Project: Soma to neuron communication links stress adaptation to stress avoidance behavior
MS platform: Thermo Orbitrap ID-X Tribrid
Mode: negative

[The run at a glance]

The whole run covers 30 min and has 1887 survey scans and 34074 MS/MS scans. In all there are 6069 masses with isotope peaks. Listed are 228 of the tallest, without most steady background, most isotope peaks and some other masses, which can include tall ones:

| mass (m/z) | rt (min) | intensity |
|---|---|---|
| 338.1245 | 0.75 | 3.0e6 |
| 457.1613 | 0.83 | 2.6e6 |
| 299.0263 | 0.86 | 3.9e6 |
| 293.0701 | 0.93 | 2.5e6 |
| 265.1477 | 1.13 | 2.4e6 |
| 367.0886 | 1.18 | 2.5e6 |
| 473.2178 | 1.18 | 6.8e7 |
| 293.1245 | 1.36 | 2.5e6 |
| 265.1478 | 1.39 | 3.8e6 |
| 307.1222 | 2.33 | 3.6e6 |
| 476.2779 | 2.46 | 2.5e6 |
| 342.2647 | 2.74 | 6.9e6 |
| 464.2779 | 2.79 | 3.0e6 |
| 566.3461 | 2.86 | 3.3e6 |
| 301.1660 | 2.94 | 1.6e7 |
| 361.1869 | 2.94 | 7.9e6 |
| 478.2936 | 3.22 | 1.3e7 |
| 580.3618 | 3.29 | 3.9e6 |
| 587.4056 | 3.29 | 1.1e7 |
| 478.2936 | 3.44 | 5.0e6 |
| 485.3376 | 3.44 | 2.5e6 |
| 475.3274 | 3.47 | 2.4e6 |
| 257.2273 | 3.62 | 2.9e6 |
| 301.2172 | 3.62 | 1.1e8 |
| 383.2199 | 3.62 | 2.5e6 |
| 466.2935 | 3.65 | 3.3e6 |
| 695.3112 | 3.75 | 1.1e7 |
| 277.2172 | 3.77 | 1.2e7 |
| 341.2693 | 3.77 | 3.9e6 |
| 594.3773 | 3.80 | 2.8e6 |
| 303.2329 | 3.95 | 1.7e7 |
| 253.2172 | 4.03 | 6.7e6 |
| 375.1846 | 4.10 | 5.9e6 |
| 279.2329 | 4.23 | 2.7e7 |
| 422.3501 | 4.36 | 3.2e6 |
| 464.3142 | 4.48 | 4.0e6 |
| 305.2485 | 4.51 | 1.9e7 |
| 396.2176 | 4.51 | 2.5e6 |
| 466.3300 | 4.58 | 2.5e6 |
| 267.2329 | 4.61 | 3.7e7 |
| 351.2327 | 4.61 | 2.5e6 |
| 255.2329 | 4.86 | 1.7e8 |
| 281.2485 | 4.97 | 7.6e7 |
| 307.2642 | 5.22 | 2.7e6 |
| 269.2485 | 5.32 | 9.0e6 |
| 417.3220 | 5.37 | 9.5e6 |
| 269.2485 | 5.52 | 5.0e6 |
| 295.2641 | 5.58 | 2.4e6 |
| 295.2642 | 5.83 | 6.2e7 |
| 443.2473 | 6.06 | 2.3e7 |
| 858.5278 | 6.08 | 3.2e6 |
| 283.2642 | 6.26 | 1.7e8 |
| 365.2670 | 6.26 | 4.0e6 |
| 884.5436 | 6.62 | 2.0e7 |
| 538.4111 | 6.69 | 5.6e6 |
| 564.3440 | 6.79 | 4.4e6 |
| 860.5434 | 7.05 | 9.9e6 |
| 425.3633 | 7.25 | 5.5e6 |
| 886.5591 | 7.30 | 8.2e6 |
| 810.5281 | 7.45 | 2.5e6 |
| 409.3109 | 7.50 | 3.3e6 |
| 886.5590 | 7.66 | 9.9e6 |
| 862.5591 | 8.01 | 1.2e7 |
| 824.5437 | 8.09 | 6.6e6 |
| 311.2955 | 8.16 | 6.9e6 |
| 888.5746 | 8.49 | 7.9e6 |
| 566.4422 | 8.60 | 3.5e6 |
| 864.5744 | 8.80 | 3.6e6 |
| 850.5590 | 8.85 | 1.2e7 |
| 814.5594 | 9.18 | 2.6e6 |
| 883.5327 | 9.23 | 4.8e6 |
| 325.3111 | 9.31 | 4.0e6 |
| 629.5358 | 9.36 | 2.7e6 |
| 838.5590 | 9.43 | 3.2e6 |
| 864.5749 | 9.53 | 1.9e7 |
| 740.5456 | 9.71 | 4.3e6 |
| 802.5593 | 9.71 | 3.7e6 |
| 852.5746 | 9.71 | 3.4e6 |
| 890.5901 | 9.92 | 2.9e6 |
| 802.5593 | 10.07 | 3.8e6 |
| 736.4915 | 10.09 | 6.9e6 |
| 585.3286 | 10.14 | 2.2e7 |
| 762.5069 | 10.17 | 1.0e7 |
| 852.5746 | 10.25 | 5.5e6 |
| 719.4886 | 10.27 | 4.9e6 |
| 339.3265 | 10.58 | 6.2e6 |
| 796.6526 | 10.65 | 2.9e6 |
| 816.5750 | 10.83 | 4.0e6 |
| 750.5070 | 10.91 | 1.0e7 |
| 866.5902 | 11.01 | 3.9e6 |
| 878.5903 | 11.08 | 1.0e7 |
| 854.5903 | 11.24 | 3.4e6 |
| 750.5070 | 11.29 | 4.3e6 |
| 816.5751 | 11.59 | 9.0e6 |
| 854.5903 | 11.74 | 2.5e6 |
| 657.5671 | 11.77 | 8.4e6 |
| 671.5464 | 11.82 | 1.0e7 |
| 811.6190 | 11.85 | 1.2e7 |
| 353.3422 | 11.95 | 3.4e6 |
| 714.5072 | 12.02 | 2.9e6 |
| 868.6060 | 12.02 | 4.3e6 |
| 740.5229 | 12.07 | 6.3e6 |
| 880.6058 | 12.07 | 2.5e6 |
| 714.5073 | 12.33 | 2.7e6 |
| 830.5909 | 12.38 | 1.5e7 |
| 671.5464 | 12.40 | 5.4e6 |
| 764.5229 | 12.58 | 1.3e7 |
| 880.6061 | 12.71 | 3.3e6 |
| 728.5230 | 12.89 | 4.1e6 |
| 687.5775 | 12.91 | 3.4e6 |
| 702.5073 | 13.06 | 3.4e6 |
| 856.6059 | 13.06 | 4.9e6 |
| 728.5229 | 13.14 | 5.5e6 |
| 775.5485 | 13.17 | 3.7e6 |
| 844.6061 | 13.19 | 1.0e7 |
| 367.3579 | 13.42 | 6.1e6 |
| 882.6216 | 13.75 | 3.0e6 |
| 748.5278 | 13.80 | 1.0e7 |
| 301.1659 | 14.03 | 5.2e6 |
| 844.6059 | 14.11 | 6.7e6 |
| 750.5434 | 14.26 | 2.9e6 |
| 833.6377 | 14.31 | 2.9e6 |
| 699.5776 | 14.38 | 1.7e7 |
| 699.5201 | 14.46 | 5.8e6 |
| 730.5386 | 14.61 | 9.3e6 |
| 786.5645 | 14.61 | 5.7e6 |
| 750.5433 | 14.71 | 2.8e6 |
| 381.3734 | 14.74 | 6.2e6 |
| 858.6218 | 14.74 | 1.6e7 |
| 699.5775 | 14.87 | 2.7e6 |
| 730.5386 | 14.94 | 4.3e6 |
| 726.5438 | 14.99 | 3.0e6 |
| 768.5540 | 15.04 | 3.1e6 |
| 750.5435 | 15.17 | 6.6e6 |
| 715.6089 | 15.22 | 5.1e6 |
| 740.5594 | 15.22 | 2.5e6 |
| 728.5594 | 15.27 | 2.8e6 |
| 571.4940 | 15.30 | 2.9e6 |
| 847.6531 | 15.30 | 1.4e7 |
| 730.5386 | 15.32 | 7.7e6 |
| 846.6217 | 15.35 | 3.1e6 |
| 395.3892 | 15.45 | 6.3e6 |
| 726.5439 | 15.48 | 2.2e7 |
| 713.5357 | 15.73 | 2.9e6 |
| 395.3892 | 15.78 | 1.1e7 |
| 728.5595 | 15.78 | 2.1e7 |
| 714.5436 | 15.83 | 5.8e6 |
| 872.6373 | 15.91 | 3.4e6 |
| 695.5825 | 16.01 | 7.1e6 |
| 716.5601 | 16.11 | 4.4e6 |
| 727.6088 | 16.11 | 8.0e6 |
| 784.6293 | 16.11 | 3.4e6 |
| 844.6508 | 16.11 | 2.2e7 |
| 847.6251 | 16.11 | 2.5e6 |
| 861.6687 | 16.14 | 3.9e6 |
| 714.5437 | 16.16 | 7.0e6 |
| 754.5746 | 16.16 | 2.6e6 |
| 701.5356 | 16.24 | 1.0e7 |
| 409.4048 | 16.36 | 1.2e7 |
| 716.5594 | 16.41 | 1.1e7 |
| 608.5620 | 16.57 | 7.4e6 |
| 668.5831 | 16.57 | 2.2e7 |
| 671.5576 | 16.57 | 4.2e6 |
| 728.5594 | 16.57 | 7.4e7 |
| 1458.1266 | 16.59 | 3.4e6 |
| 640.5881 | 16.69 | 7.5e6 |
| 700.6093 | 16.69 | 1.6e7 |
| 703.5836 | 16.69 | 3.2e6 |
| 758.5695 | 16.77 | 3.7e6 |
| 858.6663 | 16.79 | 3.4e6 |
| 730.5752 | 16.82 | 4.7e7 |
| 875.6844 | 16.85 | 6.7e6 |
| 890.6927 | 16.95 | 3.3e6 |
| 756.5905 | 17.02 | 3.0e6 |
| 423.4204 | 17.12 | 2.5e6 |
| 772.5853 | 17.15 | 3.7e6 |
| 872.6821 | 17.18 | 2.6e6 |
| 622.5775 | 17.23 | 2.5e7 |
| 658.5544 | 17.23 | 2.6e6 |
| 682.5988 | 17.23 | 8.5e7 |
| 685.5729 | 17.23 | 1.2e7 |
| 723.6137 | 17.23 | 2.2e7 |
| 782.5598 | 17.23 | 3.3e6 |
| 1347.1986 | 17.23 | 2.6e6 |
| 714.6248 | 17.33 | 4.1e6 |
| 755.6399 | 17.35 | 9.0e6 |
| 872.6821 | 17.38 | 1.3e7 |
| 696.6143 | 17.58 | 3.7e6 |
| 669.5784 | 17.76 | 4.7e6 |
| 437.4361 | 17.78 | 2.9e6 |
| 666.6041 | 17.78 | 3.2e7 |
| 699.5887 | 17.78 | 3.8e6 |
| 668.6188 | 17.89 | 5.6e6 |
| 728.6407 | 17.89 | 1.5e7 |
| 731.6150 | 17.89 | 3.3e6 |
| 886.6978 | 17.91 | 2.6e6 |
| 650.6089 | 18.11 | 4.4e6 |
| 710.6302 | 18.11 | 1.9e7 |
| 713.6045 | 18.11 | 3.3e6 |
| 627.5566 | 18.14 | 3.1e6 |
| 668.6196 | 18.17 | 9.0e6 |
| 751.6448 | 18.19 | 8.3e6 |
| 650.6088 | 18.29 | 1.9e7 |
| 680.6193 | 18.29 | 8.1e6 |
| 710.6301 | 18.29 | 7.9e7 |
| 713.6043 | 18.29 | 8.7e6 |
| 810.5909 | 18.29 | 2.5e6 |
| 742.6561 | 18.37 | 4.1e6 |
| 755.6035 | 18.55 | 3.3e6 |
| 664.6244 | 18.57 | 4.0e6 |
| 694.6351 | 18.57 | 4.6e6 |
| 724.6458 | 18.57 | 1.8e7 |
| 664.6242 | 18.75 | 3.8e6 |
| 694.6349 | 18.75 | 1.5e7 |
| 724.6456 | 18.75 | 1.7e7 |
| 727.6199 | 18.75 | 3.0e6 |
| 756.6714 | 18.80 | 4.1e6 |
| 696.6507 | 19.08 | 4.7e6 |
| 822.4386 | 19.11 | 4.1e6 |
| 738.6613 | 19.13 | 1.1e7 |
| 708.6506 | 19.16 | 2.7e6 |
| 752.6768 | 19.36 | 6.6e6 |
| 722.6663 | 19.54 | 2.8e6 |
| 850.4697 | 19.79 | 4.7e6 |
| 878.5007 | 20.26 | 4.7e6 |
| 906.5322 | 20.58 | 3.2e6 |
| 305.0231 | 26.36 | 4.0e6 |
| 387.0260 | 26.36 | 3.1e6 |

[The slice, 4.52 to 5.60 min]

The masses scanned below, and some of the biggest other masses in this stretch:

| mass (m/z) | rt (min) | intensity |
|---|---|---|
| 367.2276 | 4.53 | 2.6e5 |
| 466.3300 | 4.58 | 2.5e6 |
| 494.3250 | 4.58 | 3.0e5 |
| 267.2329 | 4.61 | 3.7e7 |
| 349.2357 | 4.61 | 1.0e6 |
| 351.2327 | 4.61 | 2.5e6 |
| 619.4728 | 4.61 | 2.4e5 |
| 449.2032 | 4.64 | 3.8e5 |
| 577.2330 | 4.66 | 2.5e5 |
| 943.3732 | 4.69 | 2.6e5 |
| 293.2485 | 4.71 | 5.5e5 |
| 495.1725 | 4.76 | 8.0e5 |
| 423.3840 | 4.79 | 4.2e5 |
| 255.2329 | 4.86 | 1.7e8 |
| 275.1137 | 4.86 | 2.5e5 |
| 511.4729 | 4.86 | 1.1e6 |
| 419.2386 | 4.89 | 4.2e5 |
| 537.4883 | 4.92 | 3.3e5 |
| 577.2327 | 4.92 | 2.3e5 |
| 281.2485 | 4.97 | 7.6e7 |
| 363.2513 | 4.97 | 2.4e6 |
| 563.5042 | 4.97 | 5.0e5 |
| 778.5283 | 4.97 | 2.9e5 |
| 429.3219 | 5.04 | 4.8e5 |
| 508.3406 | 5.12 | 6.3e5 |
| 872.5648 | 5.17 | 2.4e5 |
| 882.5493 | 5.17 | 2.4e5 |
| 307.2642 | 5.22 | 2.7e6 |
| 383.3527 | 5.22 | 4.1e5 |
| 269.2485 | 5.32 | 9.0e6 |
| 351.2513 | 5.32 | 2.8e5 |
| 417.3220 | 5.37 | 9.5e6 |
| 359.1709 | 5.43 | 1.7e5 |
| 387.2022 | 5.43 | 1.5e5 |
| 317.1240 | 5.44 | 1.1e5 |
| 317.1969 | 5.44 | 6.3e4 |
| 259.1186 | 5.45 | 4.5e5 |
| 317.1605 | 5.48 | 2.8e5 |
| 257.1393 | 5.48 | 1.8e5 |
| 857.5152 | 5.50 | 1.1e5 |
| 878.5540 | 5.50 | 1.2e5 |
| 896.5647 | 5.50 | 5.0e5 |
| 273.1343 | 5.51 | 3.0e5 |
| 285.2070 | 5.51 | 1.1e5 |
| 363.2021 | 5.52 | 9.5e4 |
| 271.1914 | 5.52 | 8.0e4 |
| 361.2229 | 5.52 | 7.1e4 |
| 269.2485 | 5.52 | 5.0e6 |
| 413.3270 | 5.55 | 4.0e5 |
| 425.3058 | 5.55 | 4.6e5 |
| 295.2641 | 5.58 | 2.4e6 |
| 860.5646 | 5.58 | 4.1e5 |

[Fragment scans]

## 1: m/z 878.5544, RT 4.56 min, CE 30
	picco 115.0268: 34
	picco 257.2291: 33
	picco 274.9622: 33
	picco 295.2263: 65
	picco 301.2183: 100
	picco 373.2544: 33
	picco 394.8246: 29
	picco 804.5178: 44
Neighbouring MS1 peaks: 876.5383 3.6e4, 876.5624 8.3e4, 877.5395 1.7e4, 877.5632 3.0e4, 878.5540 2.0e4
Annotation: C48H81NO11P-; most likely C46H78NO9P as [M+CH3COO]-. No structure assigned. Likely class: Glycerophospholipids.
Peak formulas, by exact mass: m/z 301.2183 C20H29O2- | m/z 373.2544 C27H33O- | m/z 804.5178 C45H75NO9P- loss of C3H6O2

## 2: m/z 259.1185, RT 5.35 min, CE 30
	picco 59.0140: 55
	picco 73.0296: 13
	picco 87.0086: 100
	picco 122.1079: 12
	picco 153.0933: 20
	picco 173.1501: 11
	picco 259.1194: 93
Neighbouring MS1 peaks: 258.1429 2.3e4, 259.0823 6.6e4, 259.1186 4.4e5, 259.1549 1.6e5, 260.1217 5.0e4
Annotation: Composition C12H19O6-; not identified further.
Peak formulas, by exact mass: m/z 59.0140 C2H3O2- | m/z 73.0296 C3H5O2- | m/z 87.0086 C3H3O3- | m/z 259.1194 precursor

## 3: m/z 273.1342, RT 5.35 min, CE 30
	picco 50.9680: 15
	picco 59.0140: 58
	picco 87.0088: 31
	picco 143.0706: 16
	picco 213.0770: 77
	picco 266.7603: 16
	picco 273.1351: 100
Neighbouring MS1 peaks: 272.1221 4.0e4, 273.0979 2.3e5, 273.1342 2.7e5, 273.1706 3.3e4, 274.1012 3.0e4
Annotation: Composition C13H21O6-; not identified further.
Peak formulas, by exact mass: m/z 59.0140 C2H3O2- | m/z 87.0088 C3H3O3- | m/z 143.0706 C7H11O3- | m/z 213.0770 C10H13O5- loss of C3H8O | m/z 273.1351 precursor

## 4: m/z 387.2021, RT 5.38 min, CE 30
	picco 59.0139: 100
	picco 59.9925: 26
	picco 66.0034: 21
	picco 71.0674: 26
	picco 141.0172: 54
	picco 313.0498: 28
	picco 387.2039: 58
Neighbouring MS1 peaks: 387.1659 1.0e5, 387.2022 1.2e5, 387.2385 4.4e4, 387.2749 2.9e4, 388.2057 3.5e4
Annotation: Tentative composition C19H31O8-. A better scan would help confirm this. The spectrum may be mixed.

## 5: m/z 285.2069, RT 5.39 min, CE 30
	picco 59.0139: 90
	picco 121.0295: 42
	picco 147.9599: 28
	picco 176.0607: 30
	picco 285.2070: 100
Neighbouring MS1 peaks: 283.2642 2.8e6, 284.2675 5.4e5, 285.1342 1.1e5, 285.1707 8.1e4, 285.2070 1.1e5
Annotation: Composition C16H29O4-; not identified further.
Peak formulas, by exact mass: m/z 59.0139 C2H3O2- | m/z 121.0295 C7H5O2- | m/z 285.2070 precursor

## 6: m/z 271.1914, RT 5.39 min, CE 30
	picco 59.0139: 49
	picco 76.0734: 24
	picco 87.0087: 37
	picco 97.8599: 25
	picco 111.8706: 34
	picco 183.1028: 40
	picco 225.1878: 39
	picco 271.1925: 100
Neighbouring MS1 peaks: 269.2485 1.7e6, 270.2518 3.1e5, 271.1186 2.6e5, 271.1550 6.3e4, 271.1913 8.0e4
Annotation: Composition C15H27O4-; not identified further. A better scan would help confirm this. The spectrum may be mixed.
Peak formulas, by exact mass: m/z 59.0139 C2H3O2- | m/z 87.0087 C3H3O3- | m/z 183.1028 C10H15O3- loss of C5H12O | m/z 271.1925 precursor

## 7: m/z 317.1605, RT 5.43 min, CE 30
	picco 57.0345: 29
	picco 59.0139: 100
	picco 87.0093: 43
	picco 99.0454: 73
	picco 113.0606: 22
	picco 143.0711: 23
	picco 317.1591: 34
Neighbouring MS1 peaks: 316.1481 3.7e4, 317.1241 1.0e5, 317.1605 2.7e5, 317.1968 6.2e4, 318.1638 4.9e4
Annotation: Composition C15H25O7-; not identified further.
Peak formulas, by exact mass: m/z 57.0345 C3H5O- | m/z 59.0139 C2H3O2- | m/z 87.0093 C3H3O3- | m/z 99.0454 C5H7O2- | m/z 113.0606 C6H9O2- | m/z 143.0711 C7H11O3- | m/z 317.1591 precursor

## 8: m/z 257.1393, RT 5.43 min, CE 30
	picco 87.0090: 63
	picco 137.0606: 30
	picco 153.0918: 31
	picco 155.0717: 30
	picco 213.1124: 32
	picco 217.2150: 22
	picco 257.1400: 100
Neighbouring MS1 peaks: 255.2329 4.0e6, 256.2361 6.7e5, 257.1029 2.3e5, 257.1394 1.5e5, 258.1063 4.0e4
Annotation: Composition C13H21O5-; not identified further.
Peak formulas, by exact mass: m/z 87.0090 C3H3O3- | m/z 137.0606 C8H9O2- | m/z 153.0918 C9H13O2- | m/z 155.0717 C8H11O3- | m/z 213.1124 C11H17O4- loss of C2H4O | m/z 257.1400 precursor

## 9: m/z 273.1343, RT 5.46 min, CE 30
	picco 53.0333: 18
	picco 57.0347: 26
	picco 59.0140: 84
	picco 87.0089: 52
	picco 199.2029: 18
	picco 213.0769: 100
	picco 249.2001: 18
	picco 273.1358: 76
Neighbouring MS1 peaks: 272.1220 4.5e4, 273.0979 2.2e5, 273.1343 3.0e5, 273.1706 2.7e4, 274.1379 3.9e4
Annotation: Composition C13H21O6-; not identified further.
Peak formulas, by exact mass: m/z 57.0347 C3H5O- | m/z 59.0140 C2H3O2- | m/z 87.0089 C3H3O3- | m/z 213.0769 C10H13O5- loss of C3H8O | m/z 273.1358 precursor

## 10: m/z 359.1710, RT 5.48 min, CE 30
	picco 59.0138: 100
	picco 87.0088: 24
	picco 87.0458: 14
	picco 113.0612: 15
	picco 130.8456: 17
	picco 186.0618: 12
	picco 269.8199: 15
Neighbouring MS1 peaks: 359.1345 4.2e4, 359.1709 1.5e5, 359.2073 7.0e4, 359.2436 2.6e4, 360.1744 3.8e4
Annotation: Composition C17H27O8-; not identified further.
Peak formulas, by exact mass: m/z 59.0138 C2H3O2- | m/z 87.0088 C3H3O3- | m/z 87.0458 C4H7O2- | m/z 113.0612 C6H9O2-

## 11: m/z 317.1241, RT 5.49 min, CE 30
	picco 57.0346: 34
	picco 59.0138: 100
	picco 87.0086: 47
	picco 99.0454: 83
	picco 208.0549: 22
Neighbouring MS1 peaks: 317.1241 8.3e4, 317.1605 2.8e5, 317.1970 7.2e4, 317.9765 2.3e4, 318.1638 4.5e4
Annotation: Composition C14H21O8-; not identified further.
Peak formulas, by exact mass: m/z 57.0346 C3H5O- | m/z 59.0138 C2H3O2- | m/z 87.0086 C3H3O3- | m/z 99.0454 C5H7O2-

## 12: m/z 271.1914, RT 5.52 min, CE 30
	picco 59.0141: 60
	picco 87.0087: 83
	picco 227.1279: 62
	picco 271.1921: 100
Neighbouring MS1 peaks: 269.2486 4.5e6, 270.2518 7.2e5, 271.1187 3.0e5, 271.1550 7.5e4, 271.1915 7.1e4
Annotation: Composition C15H27O4-; not identified further.
Peak formulas, by exact mass: m/z 59.0141 C2H3O2- | m/z 87.0087 C3H3O3- | m/z 227.1279 C12H19O4- loss of C3H8 | m/z 271.1921 precursor

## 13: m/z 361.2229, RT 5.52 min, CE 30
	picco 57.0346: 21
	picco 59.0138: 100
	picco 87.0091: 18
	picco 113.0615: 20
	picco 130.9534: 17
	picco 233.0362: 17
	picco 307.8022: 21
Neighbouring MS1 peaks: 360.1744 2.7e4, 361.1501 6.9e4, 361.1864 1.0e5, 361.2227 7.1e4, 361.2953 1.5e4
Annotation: Composition C18H33O7-; not identified further.
Peak formulas, by exact mass: m/z 57.0346 C3H5O- | m/z 59.0138 C2H3O2- | m/z 87.0091 C3H3O3- | m/z 113.0615 C6H9O2-

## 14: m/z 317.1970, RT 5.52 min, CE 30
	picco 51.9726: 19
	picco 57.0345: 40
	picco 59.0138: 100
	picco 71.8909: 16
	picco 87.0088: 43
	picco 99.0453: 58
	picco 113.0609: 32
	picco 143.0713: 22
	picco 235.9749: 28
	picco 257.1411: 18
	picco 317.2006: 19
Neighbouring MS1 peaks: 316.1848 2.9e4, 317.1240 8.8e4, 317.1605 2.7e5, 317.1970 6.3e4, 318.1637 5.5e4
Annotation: Composition C16H29O6-; not identified further.
Peak formulas, by exact mass: m/z 57.0345 C3H5O- | m/z 59.0138 C2H3O2- | m/z 87.0088 C3H3O3- | m/z 99.0453 C5H7O2- | m/z 113.0609 C6H9O2- | m/z 143.0713 C7H11O3- | m/z 317.2006 precursor

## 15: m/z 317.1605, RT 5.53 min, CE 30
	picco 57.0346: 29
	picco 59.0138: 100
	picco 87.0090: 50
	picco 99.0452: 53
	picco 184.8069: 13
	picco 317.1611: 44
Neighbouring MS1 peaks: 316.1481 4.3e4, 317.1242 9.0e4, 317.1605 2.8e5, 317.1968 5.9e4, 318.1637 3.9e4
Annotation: Composition C15H25O7-; not identified further.
Peak formulas, by exact mass: m/z 57.0346 C3H5O- | m/z 59.0138 C2H3O2- | m/z 87.0090 C3H3O3- | m/z 99.0452 C5H7O2- | m/z 317.1611 precursor

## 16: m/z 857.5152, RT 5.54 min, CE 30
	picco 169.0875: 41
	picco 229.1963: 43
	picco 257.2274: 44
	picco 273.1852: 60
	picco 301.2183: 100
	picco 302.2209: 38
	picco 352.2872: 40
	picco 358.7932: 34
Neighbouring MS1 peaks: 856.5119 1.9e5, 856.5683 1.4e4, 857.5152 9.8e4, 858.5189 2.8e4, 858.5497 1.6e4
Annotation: Tentatively the lipid PC 38:10 (C46H72NO8P, [M+CH3COO]-). The selected precursor is its M+1 isotope peak.

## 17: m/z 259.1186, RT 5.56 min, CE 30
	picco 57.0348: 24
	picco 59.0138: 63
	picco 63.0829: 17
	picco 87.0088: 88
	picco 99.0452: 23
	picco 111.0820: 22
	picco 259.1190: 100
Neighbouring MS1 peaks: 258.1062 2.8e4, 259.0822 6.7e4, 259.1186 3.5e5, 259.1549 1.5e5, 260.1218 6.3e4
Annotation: Composition C12H19O6-; not identified further.
Peak formulas, by exact mass: m/z 57.0348 C3H5O- | m/z 59.0138 C2H3O2- | m/z 87.0088 C3H3O3- | m/z 99.0452 C5H7O2- | m/z 111.0820 C7H11O- | m/z 259.1190 precursor

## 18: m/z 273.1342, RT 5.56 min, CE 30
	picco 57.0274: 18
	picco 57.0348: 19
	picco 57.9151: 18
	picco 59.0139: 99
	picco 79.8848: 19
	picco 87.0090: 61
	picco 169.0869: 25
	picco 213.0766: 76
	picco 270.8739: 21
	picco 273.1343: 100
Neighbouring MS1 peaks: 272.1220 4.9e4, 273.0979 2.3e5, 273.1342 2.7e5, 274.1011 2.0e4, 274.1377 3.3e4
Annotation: Composition C13H21O6-; not identified further.
Peak formulas, by exact mass: m/z 57.0348 C3H5O- | m/z 59.0139 C2H3O2- | m/z 87.0090 C3H3O3- | m/z 169.0869 C9H13O3- | m/z 213.0766 C10H13O5- loss of C3H8O | m/z 273.1343 precursor

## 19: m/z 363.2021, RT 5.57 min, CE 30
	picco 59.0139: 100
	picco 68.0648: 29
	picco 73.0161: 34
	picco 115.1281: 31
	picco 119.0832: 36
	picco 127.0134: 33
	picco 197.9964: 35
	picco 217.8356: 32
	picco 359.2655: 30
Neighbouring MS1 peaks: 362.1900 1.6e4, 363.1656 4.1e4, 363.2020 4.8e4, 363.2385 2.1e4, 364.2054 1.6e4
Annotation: Tentative composition C17H31O8-. A better scan would help confirm this. Some main peaks are unassigned, so the spectrum may be mixed. The spectrum may be mixed.

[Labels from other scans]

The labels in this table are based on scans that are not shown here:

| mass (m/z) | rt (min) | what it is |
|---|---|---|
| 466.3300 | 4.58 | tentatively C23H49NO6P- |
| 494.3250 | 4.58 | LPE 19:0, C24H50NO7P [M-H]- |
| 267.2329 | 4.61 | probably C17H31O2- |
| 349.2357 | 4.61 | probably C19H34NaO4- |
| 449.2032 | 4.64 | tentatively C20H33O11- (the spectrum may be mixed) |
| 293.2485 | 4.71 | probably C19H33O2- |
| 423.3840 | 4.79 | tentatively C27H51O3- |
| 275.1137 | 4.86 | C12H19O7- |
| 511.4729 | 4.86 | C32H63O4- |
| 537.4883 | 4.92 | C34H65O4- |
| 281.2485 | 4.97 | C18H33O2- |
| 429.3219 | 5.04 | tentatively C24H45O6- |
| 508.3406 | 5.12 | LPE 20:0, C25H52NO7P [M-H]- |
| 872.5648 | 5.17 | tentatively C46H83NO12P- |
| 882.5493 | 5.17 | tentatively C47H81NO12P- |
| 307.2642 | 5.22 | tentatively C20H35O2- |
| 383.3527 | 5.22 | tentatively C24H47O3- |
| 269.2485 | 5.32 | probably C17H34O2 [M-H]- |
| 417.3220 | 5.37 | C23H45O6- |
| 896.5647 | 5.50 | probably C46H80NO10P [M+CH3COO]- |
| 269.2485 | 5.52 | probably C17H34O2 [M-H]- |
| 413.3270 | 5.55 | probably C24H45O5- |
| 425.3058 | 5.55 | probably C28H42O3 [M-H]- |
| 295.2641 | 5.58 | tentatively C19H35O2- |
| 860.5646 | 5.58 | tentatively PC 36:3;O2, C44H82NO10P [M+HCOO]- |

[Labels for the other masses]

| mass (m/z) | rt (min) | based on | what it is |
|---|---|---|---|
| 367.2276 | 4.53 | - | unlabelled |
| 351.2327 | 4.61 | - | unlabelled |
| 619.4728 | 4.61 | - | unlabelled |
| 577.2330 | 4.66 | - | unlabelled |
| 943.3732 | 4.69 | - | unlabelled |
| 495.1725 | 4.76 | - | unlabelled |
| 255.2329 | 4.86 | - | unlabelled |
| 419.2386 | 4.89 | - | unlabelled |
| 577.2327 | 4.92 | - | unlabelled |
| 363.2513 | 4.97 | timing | probably [M-H+CH3COONa]- of the molecule that gives 281.2485 (C18H34O2) |
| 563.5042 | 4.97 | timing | probably [2M-H]- of the molecule that gives 281.2485 (C18H34O2) |
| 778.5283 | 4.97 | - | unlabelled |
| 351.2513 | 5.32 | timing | probably [M-H+CH3COONa]- of the molecule that gives 269.2485 (C17H34O2) |
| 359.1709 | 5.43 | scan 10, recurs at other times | C17H27O8- (perhaps background, or a peak's tail) |
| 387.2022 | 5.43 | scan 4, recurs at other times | tentatively C19H31O8- (the spectrum may be mixed) (perhaps background, or a peak's tail) |
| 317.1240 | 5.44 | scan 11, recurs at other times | C14H21O8- (perhaps background, or a peak's tail) |
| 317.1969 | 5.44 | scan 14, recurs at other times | C16H29O6- (perhaps background, or a peak's tail) |
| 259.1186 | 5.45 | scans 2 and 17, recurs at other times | C12H19O6- (perhaps background, or a peak's tail) |
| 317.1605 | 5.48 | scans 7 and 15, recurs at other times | C15H25O7- (perhaps background, or a peak's tail) |
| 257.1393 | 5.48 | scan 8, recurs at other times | C13H21O5- (perhaps background, or a peak's tail) |
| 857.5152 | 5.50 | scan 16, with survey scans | probably an isotope peak of 856.5120 |
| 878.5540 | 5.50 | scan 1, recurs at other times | probably C46H78NO9P [M+CH3COO]- (perhaps background, or a peak's tail) |
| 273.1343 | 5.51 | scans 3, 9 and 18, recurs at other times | C13H21O6- (perhaps background, or a peak's tail) |
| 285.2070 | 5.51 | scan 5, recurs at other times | C16H29O4- (perhaps background, or a peak's tail) |
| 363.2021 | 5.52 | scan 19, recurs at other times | tentatively C17H31O8- (the spectrum may be mixed) (perhaps background, or a peak's tail) |
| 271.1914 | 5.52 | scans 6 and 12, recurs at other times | probably C15H27O4- (the spectrum may be mixed) (perhaps background, or a peak's tail) |
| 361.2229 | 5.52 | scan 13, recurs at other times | C18H33O7- (perhaps background, or a peak's tail) |

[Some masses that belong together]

- At 4.97 min, 3 masses probably come from one molecule, C18H34O2: 281.2485 [M-H]-, 363.2513 [M-H+CH3COONa]- and 563.5042 [2M-H]-.
- At 5.32 min, 2 masses probably come from one molecule, C17H34O2: 269.2485 [M-H]- and 351.2513 [M-H+CH3COONa]-.